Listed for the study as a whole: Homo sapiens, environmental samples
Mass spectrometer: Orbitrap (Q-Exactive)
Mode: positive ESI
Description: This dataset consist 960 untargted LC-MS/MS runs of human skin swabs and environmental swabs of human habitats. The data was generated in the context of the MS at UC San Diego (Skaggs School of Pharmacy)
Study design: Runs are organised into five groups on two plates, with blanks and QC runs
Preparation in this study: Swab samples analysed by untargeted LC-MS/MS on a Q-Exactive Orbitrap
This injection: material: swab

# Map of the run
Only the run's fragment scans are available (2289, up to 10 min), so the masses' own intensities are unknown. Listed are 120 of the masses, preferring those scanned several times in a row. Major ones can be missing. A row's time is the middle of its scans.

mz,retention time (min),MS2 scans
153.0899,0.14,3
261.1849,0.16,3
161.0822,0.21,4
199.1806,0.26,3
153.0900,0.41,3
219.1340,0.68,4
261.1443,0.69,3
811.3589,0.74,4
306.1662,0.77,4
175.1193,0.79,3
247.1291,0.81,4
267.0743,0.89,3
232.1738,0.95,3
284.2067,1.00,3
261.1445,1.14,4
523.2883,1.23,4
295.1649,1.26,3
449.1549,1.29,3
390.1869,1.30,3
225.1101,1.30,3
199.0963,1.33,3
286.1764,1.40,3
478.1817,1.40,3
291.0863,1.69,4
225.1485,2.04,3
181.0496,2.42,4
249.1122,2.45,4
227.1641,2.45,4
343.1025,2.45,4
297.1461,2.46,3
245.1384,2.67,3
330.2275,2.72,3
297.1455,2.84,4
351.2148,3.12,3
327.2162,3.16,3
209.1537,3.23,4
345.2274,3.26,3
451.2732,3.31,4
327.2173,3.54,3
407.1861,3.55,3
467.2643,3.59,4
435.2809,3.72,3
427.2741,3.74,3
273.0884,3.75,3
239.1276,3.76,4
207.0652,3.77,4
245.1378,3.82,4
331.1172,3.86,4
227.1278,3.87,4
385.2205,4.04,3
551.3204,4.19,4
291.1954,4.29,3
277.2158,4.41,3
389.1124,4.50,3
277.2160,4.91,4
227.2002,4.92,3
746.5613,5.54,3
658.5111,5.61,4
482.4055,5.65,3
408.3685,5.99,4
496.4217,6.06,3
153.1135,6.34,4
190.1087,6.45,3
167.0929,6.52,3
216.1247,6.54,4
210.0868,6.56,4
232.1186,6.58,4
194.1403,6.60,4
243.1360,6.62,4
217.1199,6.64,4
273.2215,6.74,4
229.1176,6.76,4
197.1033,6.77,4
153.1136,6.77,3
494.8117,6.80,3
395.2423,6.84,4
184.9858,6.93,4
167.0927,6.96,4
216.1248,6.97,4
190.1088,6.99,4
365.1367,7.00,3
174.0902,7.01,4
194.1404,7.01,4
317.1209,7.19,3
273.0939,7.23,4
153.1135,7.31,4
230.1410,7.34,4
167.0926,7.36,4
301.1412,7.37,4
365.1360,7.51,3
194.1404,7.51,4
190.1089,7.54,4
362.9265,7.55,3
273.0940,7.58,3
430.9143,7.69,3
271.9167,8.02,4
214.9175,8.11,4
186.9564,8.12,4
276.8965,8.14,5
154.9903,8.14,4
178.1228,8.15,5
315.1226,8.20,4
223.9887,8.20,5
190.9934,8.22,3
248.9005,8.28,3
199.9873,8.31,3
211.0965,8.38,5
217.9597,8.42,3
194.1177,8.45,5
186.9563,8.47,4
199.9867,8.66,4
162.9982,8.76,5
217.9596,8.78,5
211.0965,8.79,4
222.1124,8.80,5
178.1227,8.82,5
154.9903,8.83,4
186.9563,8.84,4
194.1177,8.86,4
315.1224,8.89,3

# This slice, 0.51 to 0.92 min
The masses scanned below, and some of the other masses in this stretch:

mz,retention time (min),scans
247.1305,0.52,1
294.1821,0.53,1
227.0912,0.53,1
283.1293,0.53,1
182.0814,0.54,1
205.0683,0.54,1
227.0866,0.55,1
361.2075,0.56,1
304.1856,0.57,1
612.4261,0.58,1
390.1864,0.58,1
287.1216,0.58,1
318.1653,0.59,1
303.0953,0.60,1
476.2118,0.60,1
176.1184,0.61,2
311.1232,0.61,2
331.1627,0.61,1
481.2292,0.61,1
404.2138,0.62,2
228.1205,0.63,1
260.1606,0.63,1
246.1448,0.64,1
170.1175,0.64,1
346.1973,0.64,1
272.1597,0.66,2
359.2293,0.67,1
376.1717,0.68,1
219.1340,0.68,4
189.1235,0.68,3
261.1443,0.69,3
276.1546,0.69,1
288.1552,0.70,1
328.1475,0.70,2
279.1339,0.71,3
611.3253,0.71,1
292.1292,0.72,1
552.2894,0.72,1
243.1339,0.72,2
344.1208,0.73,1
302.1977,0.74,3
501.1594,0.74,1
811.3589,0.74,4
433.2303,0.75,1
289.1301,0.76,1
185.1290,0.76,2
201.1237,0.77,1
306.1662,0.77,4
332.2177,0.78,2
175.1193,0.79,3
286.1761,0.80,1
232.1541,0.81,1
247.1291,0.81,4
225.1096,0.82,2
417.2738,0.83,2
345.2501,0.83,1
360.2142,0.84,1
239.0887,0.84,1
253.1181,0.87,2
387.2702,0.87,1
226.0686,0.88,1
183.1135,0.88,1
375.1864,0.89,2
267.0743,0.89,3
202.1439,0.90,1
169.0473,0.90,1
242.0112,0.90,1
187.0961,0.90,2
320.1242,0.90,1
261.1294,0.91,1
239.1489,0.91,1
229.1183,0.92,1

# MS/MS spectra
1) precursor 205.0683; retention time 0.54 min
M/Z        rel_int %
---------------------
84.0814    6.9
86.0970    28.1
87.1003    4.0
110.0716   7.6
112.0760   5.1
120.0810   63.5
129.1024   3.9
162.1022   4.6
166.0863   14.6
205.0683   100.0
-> Small ions: 112.0760 C6H10NO+, 84.0814 C5H10N+.

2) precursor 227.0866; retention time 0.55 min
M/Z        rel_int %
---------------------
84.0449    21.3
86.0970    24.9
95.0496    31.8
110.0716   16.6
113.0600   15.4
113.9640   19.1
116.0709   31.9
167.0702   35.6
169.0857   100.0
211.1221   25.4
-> Small ions: 116.0709 C5H10NO2+, 113.0600 C6H9O2+, 95.0496 C6H7O+, 86.0970 C5H12N+, 84.0449 C4H6NO+.

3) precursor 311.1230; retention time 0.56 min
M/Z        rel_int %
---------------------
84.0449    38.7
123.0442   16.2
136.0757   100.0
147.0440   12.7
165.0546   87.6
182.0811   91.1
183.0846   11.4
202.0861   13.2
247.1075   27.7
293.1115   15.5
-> [M+H]+ of C14H18N2O6, probably Glutamyltyrosine, NC(CCC(=O)NC(Cc1ccc(O)cc1)C(=O)O)C(=O)O. Likely class: Carboxylic acids and derivatives.
Assigned peaks:
- 247.1075: C13H15N2O3+ loss of CH2O2 + H2O
- 202.0861: C12H12NO2+
- 182.0811: C9H12NO3+ (*NC(Cc1ccc(O)cc1)C(=O)O)
- 165.0546: C9H9O3+ (*C(Cc1ccc(O)cc1)C(=O)O)
- 147.0440: C9H7O2+
- 136.0757: C8H10NO+ tyrosine immonium
- 123.0442: C7H7O2+
- 84.0449: C4H6NO+
Ranked candidates for C14H18N2O6 [M+H]+:
- Glutamyltyrosine, NC(CCC(=O)NC(Cc1ccc(O)cc1)C(=O)O)C(=O)O, p=86%
- not listed, p=14%

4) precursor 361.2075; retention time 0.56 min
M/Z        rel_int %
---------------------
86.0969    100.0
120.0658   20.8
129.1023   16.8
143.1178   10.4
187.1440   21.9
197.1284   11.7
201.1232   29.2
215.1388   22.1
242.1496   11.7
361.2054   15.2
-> Tentatively Leu-Gln-Thr, CC(C)CC(N)C(=O)NC(CCC(N)=O)C(=O)NC(C(=O)O)C(C)O or a related isomer (C15H28N4O6, [M+H]+).
Assigned peaks:
- 361.2054: C15H29N4O6+ precursor
- 242.1496: C11H20N3O3+
- 215.1388: C10H19N2O3+
- 201.1232: C9H17N2O3+
- 197.1284: C10H17N2O2+
- 187.1440: C9H19N2O2+
- 143.1178: C7H15N2O+
- 129.1023: C6H13N2O+
- 120.0658: C4H10NO3+
- 86.0969: C5H12N+
Ranked candidates for C15H28N4O6 [M+H]+:
- Leu-Gln-Thr, CC(C)CC(N)C(=O)NC(CCC(N)=O)C(=O)NC(C(=O)O)C(C)O, p=33%
- Leu-Thr-Gln, CC(C)CC(N)C(=O)NC(C(=O)NC(CCC(N)=O)C(=O)O)C(C)O, p=5%
- Ile-Gln-Thr, CCC(C)C(N)C(=O)NC(CCC(N)=O)C(=O)NC(C(=O)O)C(C)O, p=5%
- not listed, p=57%

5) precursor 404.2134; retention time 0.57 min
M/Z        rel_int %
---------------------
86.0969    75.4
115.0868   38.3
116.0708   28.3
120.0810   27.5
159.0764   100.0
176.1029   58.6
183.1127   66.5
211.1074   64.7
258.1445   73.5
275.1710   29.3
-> Tentatively CC(C)C(NC(=O)C(N)CCC(=O)O)C(=O)NC(CCCNC(N)=O)C(=O)O or a related isomer (C16H29N5O7, [M+H]+).
Assigned peaks:
- 275.1710: C11H23N4O4+
- 258.1445: C11H20N3O4+
- 211.1074: C10H15N2O3+
- 183.1127: C9H15N2O2+
- 176.1029: C6H14N3O3+
- 159.0764: C6H11N2O3+
- 120.0810: C8H10N+
- 116.0708: C5H10NO2+
- 115.0868: C5H11N2O+
- 86.0969: C5H12N+

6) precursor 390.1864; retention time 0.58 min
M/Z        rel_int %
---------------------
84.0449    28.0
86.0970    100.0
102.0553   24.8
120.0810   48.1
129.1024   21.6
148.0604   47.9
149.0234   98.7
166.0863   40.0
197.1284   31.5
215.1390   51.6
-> Tentatively Leu-Glu-Glu, CC(C)CC(N)C(=O)NC(CCC(=O)O)C(=O)NC(CCC(=O)O)C(=O)O or a related isomer (C16H27N3O8, [M+H]+).
Assigned peaks:
- 215.1390: C10H19N2O3+
- 197.1284: C10H17N2O2+
- 166.0863: C9H12NO2+
- 149.0234: C8H5O3+
- 148.0604: C5H10NO4+
- 129.1024: C6H13N2O+
- 120.0810: C8H10N+
- 102.0553: C4H8NO2+
- 86.0970: C5H12N+
- 84.0449: C4H6NO+
Ranked candidates for C16H27N3O8 [M+H]+:
- Leu-Glu-Glu, CC(C)CC(N)C(=O)NC(CCC(=O)O)C(=O)NC(CCC(=O)O)C(=O)O, p=12%
- not listed, p=88%

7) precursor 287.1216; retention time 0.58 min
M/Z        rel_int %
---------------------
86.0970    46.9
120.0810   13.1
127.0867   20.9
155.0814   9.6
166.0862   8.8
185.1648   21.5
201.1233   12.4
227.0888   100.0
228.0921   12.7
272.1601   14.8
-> Ion formula probably C10H20N2NaO6+. Another ion of the same compound would help confirm this.
Assigned peaks:
- 227.0888: C9H16NaO5+ loss of CH4N2O
- 201.1233: C9H17N2O3+ loss of CH3NaO3
- 166.0862: C9H12NO2+
- 155.0814: C7H11N2O2+
- 127.0867: C6H11N2O+
- 120.0810: C8H10N+
- 86.0970: C5H12N+

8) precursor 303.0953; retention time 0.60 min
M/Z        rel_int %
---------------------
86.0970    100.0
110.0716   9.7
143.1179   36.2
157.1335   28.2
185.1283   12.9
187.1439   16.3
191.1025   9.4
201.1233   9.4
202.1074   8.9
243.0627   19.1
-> Small ions: 86.0970 C5H12N+.

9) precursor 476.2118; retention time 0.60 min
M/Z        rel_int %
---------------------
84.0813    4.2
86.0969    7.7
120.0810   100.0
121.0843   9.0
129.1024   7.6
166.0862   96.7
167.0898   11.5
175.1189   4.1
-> Small ions: 129.1024 C6H13N2O+, 120.0810 C8H10N+, 86.0969 C5H12N+.

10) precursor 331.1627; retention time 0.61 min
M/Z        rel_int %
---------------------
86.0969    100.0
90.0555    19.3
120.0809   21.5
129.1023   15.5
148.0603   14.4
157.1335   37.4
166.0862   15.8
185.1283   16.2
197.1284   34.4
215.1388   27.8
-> Ion formula probably C16H24N2NaO4+. Another ion of the same compound would help confirm this.
Assigned peaks:
- 215.1388: C10H19N2O3+
- 197.1284: C10H17N2O2+
- 185.1283: C9H17N2O2+
- 166.0862: C9H12NO2+
- 157.1335: C8H17N2O+
- 148.0603: C5H10NO4+
- 129.1023: C6H13N2O+
- 120.0809: C8H10N+
- 90.0555: C3H8NO2+
- 86.0969: C5H12N+

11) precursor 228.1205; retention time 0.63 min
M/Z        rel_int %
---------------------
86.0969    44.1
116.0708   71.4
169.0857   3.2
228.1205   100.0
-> Tentatively Dexpanthenol, CC(C)(CO)C(O)C(=O)NCCCO or a related isomer (C9H19NO4, [M+Na]+). Another ion of the same compound would help confirm this.
Assigned peaks:
- 228.1205: C9H19NNaO4+ precursor
- 169.0857: C9H13O3+
- 116.0708: C5H10NO2+
- 86.0969: C5H12N+

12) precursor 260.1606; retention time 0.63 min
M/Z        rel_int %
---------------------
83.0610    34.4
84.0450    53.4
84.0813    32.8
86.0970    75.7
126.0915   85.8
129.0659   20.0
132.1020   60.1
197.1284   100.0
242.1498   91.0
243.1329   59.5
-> Likely formula C11H21N3O4 ([M+H]+, ion C11H22N3O4+). Likely class: Carboxylic acids and derivatives.
Assigned peaks:
- 243.1329: C11H19N2O4+ loss of NH3
- 242.1498: C11H20N3O3+ loss of H2O
- 197.1284: C10H17N2O2+ loss of CH5NO2
- 132.1020: C6H14NO2+
- 129.0659: C5H9N2O2+
- 126.0915: C7H12NO+
- 86.0970: C5H12N+
- 84.0813: C5H10N+
- 84.0450: C4H6NO+
- 83.0610: C4H7N2+
Ranked candidates for C11H21N3O4 [M+H]+:
- Gln-Ile, CCC(C)C(NC(=O)C(N)CCC(N)=O)C(=O)O, p=10%
- Gln-Leu, CC(C)CC(NC(=O)C(N)CCC(N)=O)C(=O)O, p=6%
- not listed, p=84%

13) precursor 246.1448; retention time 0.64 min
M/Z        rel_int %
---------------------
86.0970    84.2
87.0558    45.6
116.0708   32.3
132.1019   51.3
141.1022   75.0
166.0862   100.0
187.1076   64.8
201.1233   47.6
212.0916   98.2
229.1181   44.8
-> Likely formula C10H19N3O4 ([M+H]+, ion C10H20N3O4+).
Assigned peaks:
- 229.1181: C10H17N2O4+ loss of NH3
- 201.1233: C9H17N2O3+ loss of CH3NO
- 187.1076: C8H15N2O3+ loss of C2H5NO
- 166.0862: C9H12NO2+
- 141.1022: C7H13N2O+
- 132.1019: C6H14NO2+
- 116.0708: C5H10NO2+
- 87.0558: C3H7N2O+
- 86.0970: C5H12N+
Ranked candidates for C10H19N3O4 [M+H]+:
- Asparaginyl-Isoleucine, CCC(C)C(NC(=O)C(N)CC(N)=O)C(=O)O, p=18%
- Asn-Leu, CC(C)CC(NC(=O)C(N)CC(N)=O)C(=O)O, p=4%
- not listed, p=78%

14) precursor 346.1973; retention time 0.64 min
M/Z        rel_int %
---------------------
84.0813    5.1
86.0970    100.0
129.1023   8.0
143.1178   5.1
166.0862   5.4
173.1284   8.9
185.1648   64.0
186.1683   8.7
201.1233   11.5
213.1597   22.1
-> Likely formula C15H27N3O6 ([M+H]+, ion C15H28N3O6+). Likely class: Polypeptides.
Assigned peaks:
- 213.1597: C11H21N2O2+
- 201.1233: C9H17N2O3+
- 185.1648: C10H21N2O+
- 173.1284: C8H17N2O2+
- 166.0862: C9H12NO2+
- 143.1178: C7H15N2O+
- 129.1023: C6H13N2O+
- 86.0970: C5H12N+
- 84.0813: C5H10N+
Ranked candidates for C15H27N3O6 [M+H]+:
- Val-Leu-Asp, CC(C)CC(NC(=O)C(N)C(C)C)C(=O)NC(CC(=O)O)C(=O)O, p=11%
- Val-Ile-Asp, CCC(C)C(NC(=O)C(N)C(C)C)C(=O)NC(CC(=O)O)C(=O)O, p=5%
- Leu-Val-Asp, CC(C)CC(N)C(=O)NC(C(=O)NC(CC(=O)O)C(=O)O)C(C)C, p=3%
- not listed, p=81%

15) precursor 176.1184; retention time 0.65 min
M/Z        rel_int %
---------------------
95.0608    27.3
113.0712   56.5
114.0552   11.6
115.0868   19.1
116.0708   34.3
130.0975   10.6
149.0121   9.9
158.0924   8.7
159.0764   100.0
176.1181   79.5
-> Ion formula probably C10H14N3+. This scan alone may not settle the call. Much of the strong signal is not assigned to this ion.

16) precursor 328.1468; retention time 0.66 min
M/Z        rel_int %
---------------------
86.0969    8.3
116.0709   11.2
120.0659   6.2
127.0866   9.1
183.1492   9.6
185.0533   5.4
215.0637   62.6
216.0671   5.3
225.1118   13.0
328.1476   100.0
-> Ion formula probably C12H23N3NaO6+.
Assigned peaks:
- 328.1476: C12H23N3NaO6+ precursor
- 225.1118: C10H15N3O3+•
- 215.0637: C6H12N2NaO5+
- 185.0533: C5H10N2NaO4+
- 183.1492: C10H19N2O+
- 127.0866: C6H11N2O+
- 120.0659: C4H10NO3+
- 116.0709: C5H10NO2+
- 86.0969: C5H12N+

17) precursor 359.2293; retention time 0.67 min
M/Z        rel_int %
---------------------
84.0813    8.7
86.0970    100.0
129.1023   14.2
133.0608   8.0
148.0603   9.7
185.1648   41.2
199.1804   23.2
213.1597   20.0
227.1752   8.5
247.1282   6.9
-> Likely formula C16H30N4O5 ([M+H]+, ion C16H31N4O5+). Likely class: Polypeptides.
Assigned peaks:
- 247.1282: C10H19N2O5+
- 227.1752: C12H23N2O2+
- 213.1597: C11H21N2O2+
- 199.1804: C11H23N2O+
- 185.1648: C10H21N2O+
- 148.0603: C5H10NO4+
- 133.0608: C4H9N2O3+
- 129.1023: C6H13N2O+
- 86.0970: C5H12N+
- 84.0813: C5H10N+

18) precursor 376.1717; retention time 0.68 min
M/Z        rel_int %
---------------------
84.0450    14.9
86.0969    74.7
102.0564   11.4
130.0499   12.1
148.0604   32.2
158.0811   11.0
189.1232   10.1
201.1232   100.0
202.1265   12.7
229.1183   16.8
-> Likely formula C15H25N3O8 ([M+H]+, ion C15H26N3O8+).
Assigned peaks:
- 229.1183: C10H17N2O4+
- 201.1232: C9H17N2O3+
- 189.1232: C8H17N2O3+
- 158.0811: C7H12NO3+
- 148.0604: C5H10NO4+
- 130.0499: C5H8NO3+
- 86.0969: C5H12N+
- 84.0450: C4H6NO+
Ranked candidates for C15H25N3O8 [M+H]+:
- Asp-Ile-Glu, CCC(C)C(NC(=O)C(N)CC(=O)O)C(=O)NC(CCC(=O)O)C(=O)O, p=7%
- Asp-Leu-Glu, CC(C)CC(NC(=O)C(N)CC(=O)O)C(=O)NC(CCC(=O)O)C(=O)O, p=5%
- not listed, p=88%

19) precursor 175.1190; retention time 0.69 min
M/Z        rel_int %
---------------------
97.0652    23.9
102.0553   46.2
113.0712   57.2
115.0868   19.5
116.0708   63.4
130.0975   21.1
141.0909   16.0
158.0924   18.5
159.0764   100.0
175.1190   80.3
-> Likely formula C6H14N4O2 ([M+H]+, ion C6H15N4O2+).
Assigned peaks:
- 175.1190: C6H15N4O2+ precursor
- 158.0924: C6H12N3O2+ loss of NH3
- 130.0975: C5H12N3O+ loss of CH3NO
- 116.0708: C5H10NO2+ loss of CH5N3
- 115.0868: C5H11N2O+ loss of CH4N2O
- 113.0712: C5H9N2O+ loss of CH6N2O
- 102.0553: C4H8NO2+ loss of C2H7N3
Ranked candidates:
- Arginine, NC(N)=NCCCC(N)C(=O)O as [M+H]+, p=34%
- 2-amino-5-(cyanoamino)pentanoic acid, N#CNCCCC(N)C(=O)O as [M+NH4]+, p=4%
- not listed, p=62%

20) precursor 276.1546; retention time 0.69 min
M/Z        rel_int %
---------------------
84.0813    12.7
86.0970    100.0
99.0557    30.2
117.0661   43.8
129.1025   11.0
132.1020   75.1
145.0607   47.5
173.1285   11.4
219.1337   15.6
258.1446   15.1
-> Likely formula C11H21N3O5 ([M+H]+, ion C11H22N3O5+). Likely class: Carboxylic acids and derivatives.
Assigned peaks:
- 258.1446: C11H20N3O4+ loss of H2O
- 219.1337: C9H19N2O4+ loss of C2H3NO
- 173.1285: C8H17N2O2+
- 145.0607: C5H9N2O3+
- 132.1020: C6H14NO2+
- 129.1025: C6H13N2O+
- 117.0661: C4H9N2O2+
- 99.0557: C4H7N2O+
- 86.0970: C5H12N+
- 84.0813: C5H10N+

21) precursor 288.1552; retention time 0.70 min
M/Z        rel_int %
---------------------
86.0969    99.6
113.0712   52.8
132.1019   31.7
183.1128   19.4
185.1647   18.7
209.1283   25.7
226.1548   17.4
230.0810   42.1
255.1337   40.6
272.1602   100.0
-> Small ions: 113.0712 C5H9N2O+, 86.0969 C5H12N+. Tentative formulas, best first: C12H22N3O5+, score 0.49.

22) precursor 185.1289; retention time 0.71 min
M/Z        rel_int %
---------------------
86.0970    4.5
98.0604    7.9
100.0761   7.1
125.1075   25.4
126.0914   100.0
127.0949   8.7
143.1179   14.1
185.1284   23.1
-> Ion formula C9H17N2O2+; adduct and structure open.
Assigned peaks:
- 185.1284: C9H17N2O2+ precursor
- 143.1179: C7H15N2O+ loss of C2H2O
- 126.0914: C7H12NO+ loss of C2H5NO
- 125.1075: C7H13N2+ loss of C2H4O2
- 100.0761: C5H10NO+ loss of C4H7NO
- 98.0604: C5H8NO+ loss of C4H9NO
- 86.0970: C5H12N+ loss of C4H5NO2

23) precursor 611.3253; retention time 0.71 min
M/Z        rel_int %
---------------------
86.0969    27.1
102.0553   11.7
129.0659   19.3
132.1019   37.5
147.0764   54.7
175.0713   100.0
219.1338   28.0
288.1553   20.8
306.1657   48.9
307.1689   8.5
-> Likely formula C12H23N3O6 ([2M+H]+, ion C24H47N6O12+). Another ion of the same compound would help confirm this.
Assigned peaks:
- 306.1657: C12H24N3O6+
- 288.1553: C12H22N3O5+
- 219.1338: C9H19N2O4+
- 175.0713: C6H11N2O4+
- 147.0764: C5H11N2O3+
- 132.1019: C6H14NO2+
- 129.0659: C5H9N2O2+
- 102.0553: C4H8NO2+
- 86.0969: C5H12N+

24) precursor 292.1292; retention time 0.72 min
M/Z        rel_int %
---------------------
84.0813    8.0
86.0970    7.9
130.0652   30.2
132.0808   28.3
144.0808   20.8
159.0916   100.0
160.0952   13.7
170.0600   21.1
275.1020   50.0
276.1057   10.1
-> Tentatively Trp-Ser, NC(Cc1c[nH]c2ccccc12)C(=O)NC(CO)C(=O)O or a related isomer (C14H17N3O4, [M+H]+).
Assigned peaks:
- 275.1020: C14H15N2O4+ loss of NH3
- 170.0600: C11H8NO+
- 159.0916: C10H11N2+
- 144.0808: C10H10N+
- 132.0808: C9H10N+
- 130.0652: C9H8N+
- 86.0970: C5H12N+
- 84.0813: C5H10N+

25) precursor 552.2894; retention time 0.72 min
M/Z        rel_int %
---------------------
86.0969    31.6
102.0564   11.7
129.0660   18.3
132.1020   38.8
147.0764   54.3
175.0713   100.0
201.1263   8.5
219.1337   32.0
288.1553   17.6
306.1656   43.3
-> Small ions: 147.0764 C5H11N2O3+, 132.1020 C6H14NO2+, 129.0660 C5H9N2O2+, 86.0969 C5H12N+.

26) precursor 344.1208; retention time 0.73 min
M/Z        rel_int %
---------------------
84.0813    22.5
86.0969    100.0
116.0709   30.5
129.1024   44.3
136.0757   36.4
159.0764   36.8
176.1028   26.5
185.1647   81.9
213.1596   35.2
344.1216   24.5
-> Appears at about the same time as scan 23, and together they fit one molecule, C12H23N3O6, as [2M+H]+ there and [M+K]+ here. That would make the ion C12H23KN3O6+.
Assigned peaks:
- 344.1216: C12H23KN3O6+ precursor
- 213.1596: C11H21N2O2+
- 185.1647: C10H21N2O+
- 176.1028: C6H14N3O3+
- 159.0764: C6H11N2O3+
- 136.0757: C8H10NO+
- 129.1024: C6H13N2O+
- 116.0709: C5H10NO2+
- 86.0969: C5H12N+
- 84.0813: C5H10N+

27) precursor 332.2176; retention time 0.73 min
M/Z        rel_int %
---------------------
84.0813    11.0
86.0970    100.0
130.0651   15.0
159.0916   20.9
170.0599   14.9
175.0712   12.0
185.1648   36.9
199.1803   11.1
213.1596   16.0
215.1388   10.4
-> Likely formula C15H29N3O5 ([M+H]+, ion C15H30N3O5+).
Assigned peaks:
- 215.1388: C10H19N2O3+
- 213.1596: C11H21N2O2+
- 199.1803: C11H23N2O+
- 185.1648: C10H21N2O+
- 175.0712: C6H11N2O4+
- 170.0599: C11H8NO+
- 159.0916: C10H11N2+
- 130.0651: C9H8N+
- 86.0970: C5H12N+
- 84.0813: C5H10N+

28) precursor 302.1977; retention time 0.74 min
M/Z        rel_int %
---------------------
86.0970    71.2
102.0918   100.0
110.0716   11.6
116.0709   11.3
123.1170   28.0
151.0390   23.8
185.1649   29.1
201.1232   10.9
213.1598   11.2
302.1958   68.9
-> Tentatively CC1(C)CC(OC(=O)CCC(=O)O)CC(C)(C)N1CCO (C15H27NO5, [M+H]+). This scan alone may not settle the call.
Assigned peaks:
- 302.1958: C15H28NO5+ precursor
- 151.0390: C8H7O3+
- 123.1170: C9H15+
- 116.0709: C5H10NO2+
- 102.0918: C5H12NO+
- 86.0970: C5H12N+
Ranked candidates for C15H27NO5 [M+H]+:
- CC1(C)CC(OC(=O)CCC(=O)O)CC(C)(C)N1CCO, p=54%
- not listed, p=46%

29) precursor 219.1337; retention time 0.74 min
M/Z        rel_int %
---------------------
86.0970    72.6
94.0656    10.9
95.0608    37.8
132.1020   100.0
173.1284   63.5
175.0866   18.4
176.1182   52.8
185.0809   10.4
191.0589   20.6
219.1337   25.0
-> Tentatively Serylleucine, CC(C)CC(NC(=O)C(N)CO)C(=O)O or a related isomer (C9H18N2O4, [M+H]+).
Assigned peaks:
- 219.1337: C9H19N2O4+ precursor
- 173.1284: C8H17N2O2+ loss of CH2O2
- 132.1020: C6H14NO2+ loss of C3H5NO2
- 95.0608: C5H7N2+
- 94.0656: C6H8N+
- 86.0970: C5H12N+

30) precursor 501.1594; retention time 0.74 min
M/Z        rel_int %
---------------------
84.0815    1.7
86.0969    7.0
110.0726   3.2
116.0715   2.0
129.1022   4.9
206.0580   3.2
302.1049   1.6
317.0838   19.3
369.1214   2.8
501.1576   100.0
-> Small ions: 116.0715 C5H10NO2+, 86.0969 C5H12N+, 84.0815 C5H10N+.

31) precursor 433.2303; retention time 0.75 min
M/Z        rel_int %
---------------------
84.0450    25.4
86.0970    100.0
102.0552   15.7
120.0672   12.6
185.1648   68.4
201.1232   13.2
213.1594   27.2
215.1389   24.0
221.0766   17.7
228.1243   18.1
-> Likely formula C18H32N4O8 ([M+H]+, ion C18H33N4O8+). This scan alone may not settle the call.
Assigned peaks:
- 228.1243: C11H18NO4+
- 221.0766: C7H13N2O6+
- 215.1389: C10H19N2O3+
- 213.1594: C11H21N2O2+
- 201.1232: C9H17N2O3+
- 185.1648: C10H21N2O+
- 102.0552: C4H8NO2+
- 86.0970: C5H12N+
- 84.0450: C4H6NO+

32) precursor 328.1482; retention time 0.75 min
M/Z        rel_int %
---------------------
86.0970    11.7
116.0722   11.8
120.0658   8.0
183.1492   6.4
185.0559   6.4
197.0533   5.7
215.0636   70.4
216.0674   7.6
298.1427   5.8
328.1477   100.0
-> Elutes with scan 23, and the two masses fit one molecule, C12H23N3O6, as [2M+H]+ there and [M+Na]+ here. That would make the ion C12H23N3NaO6+.
Assigned peaks:
- 328.1477: C12H23N3NaO6+ precursor
- 215.0636: C6H12N2NaO5+
- 197.0533: C6H10N2NaO4+
- 185.0559: C7H9N2O4+
- 183.1492: C10H19N2O+
- 120.0658: C4H10NO3+
- 86.0970: C5H12N+

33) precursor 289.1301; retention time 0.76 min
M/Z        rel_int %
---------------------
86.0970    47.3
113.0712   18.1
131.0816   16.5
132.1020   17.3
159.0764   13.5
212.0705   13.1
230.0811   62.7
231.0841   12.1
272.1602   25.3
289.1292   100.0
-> Ion formula probably C14H17N4O3+. This scan alone may not settle the call.
Assigned peaks:
- 289.1292: C14H17N4O3+ precursor
- 230.0811: C13H12NO3+ loss of CH5N3
- 212.0705: C13H10NO2+ loss of CH7N3O
- 159.0764: C6H11N2O3+
- 131.0816: C5H11N2O2+
- 113.0712: C5H9N2O+
- 86.0970: C5H12N+

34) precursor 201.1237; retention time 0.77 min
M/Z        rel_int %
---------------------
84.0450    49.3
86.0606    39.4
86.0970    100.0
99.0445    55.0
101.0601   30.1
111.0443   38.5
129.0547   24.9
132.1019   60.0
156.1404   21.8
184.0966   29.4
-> Ion formula probably C9H17N2O3+.
Assigned peaks:
- 184.0966: C9H14NO3+ loss of NH3
- 132.1019: C6H14NO2+ loss of C3H3NO
- 129.0547: C6H9O3+ loss of C3H8N2
- 111.0443: C6H7O2+ loss of C3H10N2O
- 101.0601: C5H9O2+
- 99.0445: C5H7O2+
- 86.0970: C5H12N+
- 86.0606: C4H8NO+
- 84.0450: C4H6NO+

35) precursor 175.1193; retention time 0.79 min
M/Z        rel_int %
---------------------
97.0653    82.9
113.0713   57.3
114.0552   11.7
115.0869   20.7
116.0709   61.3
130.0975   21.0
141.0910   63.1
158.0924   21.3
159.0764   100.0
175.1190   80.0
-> Likely formula C6H14N4O2 ([M+H]+, ion C6H15N4O2+).

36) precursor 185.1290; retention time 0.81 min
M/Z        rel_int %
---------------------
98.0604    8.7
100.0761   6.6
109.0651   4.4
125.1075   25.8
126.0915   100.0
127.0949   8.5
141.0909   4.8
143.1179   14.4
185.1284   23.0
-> Likely formula C9H16N2O2 ([M+H]+, ion C9H17N2O2+).
Assigned peaks:
- 185.1284: C9H17N2O2+ precursor
- 143.1179: C7H15N2O+ loss of C2H2O
- 141.0909: C8H13O2+ loss of CH4N2
- 126.0915: C7H12NO+ loss of C2H5NO
- 125.1075: C7H13N2+ loss of C2H4O2
- 109.0651: C7H9O+ loss of C2H8N2O
- 100.0761: C5H10NO+ loss of C4H7NO
- 98.0604: C5H8NO+ loss of C4H9NO
Ranked candidates for C9H16N2O2 [M+H]+:
- N-[3-(2-oxopyrrolidin-1-yl)propyl]acetamide, CC(=O)NCCCN1CCCC1=O, p=27%
- N-(4-acetamidobutyl)prop-2-enamide, C=CC(=O)NCCCCNC(C)=O (in silico), p=4%
- not listed, p=69%

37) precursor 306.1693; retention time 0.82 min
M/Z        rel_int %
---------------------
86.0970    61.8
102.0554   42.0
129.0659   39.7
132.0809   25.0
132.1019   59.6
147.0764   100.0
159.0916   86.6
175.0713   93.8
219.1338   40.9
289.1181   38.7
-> Appears at about the same time as scan 23, and together they fit one molecule, C12H23N3O6, as [2M+H]+ there and [M+H]+ here. Going by this scan only: Small ions: 159.0916 C10H11N2+, 132.0809 C9H10N+, 129.0659 C5H9N2O2+, 102.0554 C4H8NO2+, 86.0970 C5H12N+.

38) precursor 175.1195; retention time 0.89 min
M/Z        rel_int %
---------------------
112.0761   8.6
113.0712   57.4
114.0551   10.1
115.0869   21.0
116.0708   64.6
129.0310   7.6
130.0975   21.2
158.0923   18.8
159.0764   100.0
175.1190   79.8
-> Ion formula C6H15N4O2+; adduct and structure open.
Assigned peaks:
- 175.1190: C6H15N4O2+ precursor
- 158.0923: C6H12N3O2+ loss of NH3
- 130.0975: C5H12N3O+ loss of CH3NO
- 116.0708: C5H10NO2+ loss of CH5N3
- 115.0869: C5H11N2O+ loss of CH4N2O
- 114.0551: C5H8NO2+ loss of CH7N3
- 113.0712: C5H9N2O+ loss of CH6N2O

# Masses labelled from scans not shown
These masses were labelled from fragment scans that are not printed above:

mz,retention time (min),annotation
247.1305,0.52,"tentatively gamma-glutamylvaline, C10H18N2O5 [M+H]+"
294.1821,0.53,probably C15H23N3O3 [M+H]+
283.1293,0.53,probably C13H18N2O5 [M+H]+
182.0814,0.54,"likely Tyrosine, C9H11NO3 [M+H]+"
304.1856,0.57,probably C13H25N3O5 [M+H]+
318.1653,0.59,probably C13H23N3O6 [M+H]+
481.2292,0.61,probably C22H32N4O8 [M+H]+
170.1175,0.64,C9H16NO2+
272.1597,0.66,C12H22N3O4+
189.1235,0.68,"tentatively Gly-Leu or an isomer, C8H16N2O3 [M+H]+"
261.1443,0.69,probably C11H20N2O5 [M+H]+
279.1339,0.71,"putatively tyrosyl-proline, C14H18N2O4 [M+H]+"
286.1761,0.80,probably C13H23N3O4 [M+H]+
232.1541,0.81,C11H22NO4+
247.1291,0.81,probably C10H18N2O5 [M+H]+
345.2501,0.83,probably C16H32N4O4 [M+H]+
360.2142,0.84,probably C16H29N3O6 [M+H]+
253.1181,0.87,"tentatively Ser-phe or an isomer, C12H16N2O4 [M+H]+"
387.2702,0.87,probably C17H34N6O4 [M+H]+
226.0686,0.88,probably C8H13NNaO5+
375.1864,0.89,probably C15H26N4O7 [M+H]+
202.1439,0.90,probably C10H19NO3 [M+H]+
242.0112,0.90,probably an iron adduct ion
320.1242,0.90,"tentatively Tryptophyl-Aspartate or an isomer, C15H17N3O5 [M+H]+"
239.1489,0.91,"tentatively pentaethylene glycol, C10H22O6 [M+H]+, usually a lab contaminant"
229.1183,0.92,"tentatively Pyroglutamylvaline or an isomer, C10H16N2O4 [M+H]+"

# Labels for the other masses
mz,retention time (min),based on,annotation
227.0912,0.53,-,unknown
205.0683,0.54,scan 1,unknown
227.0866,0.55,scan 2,unknown
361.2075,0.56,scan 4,"tentatively Leu-Gln-Thr or an isomer, C15H28N4O6 [M+H]+"
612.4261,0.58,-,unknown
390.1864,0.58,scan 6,"tentatively Leu-Glu-Glu or an isomer, C16H27N3O8 [M+H]+"
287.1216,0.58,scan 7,tentatively C10H20N2NaO6+
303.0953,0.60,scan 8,unknown
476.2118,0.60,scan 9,unknown
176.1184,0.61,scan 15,tentatively C10H14N3+ (the spectrum may be mixed)
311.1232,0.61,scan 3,"likely Glutamyltyrosine, C14H18N2O6 [M+H]+"
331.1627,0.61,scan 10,tentatively C16H24N2NaO4+
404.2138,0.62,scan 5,"tentatively CC(C)C(NC(=O)C(N)CCC(=O)O)C(=O)NC(CCCNC(N)=O)C(=O)O or an isomer, C16H29N5O7 [M+H]+"
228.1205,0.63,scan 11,"tentatively Dexpanthenol or an isomer, C9H19NO4 [M+Na]+"
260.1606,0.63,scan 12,probably C11H21N3O4 [M+H]+
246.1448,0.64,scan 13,probably C10H19N3O4 [M+H]+
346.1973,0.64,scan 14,probably C15H27N3O6 [M+H]+
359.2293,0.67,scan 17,probably C16H30N4O5 [M+H]+
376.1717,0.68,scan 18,probably C15H25N3O8 [M+H]+
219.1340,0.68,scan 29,"tentatively Serylleucine or an isomer, C9H18N2O4 [M+H]+"
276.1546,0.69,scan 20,probably C11H21N3O5 [M+H]+
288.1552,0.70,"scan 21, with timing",probably [M+H-H2O]+ of the molecule that gives 611.3253 (C12H23N3O6)
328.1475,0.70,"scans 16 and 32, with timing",probably [M+Na]+ of the molecule that gives 611.3253 (C12H23N3O6)
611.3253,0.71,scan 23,probably C12H23N3O6 [2M+H]+
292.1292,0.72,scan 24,"tentatively Trp-Ser or an isomer, C14H17N3O4 [M+H]+"
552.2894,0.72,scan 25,unknown
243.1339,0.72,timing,probably [M+H-H2O]+ of the molecule that gives 261.1443 (C11H20N2O5)
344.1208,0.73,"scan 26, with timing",probably [M+K]+ of the molecule that gives 611.3253 (C12H23N3O6)
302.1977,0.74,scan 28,"tentatively CC1(C)CC(OC(=O)CCC(=O)O)CC(C)(C)N1CCO, C15H27NO5 [M+H]+, usually a lab contaminant"
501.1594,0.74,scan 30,unknown
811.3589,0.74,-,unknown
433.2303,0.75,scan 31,probably C18H32N4O8 [M+H]+
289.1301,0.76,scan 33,tentatively C14H17N4O3+
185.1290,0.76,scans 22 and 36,probably C9H16N2O2 [M+H]+
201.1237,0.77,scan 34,tentatively C9H17N2O3+
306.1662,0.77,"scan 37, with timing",probably [M+H]+ of the molecule that gives 611.3253 (C12H23N3O6)
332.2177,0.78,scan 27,probably C15H29N3O5 [M+H]+
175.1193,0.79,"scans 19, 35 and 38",probably C6H14N4O2 [M+H]+
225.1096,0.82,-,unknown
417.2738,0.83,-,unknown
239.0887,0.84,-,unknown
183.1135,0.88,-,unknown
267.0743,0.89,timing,probably [M+K]+ of the molecule that gives 229.1183 (tentatively Pyroglutamylvaline or an isomer)
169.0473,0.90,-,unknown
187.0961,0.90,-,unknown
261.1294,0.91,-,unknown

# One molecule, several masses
- At 0.69 min, 2 masses probably come from one molecule, C11H20N2O5: 261.1443 [M+H]+ and 243.1339 [M+H-H2O]+.
- At 0.71 min, 5 masses probably come from one molecule, C12H23N3O6: 611.3253 [2M+H]+, 306.1662 [M+H]+, 328.1475 [M+Na]+, 344.1208 [M+K]+ and 288.1552 [M+H-H2O]+.
- At 0.92 min, 2 masses probably come from one molecule, tentatively Pyroglutamylvaline or an isomer (C10H16N2O4): 229.1183 [M+H]+ and 267.0743 [M+K]+.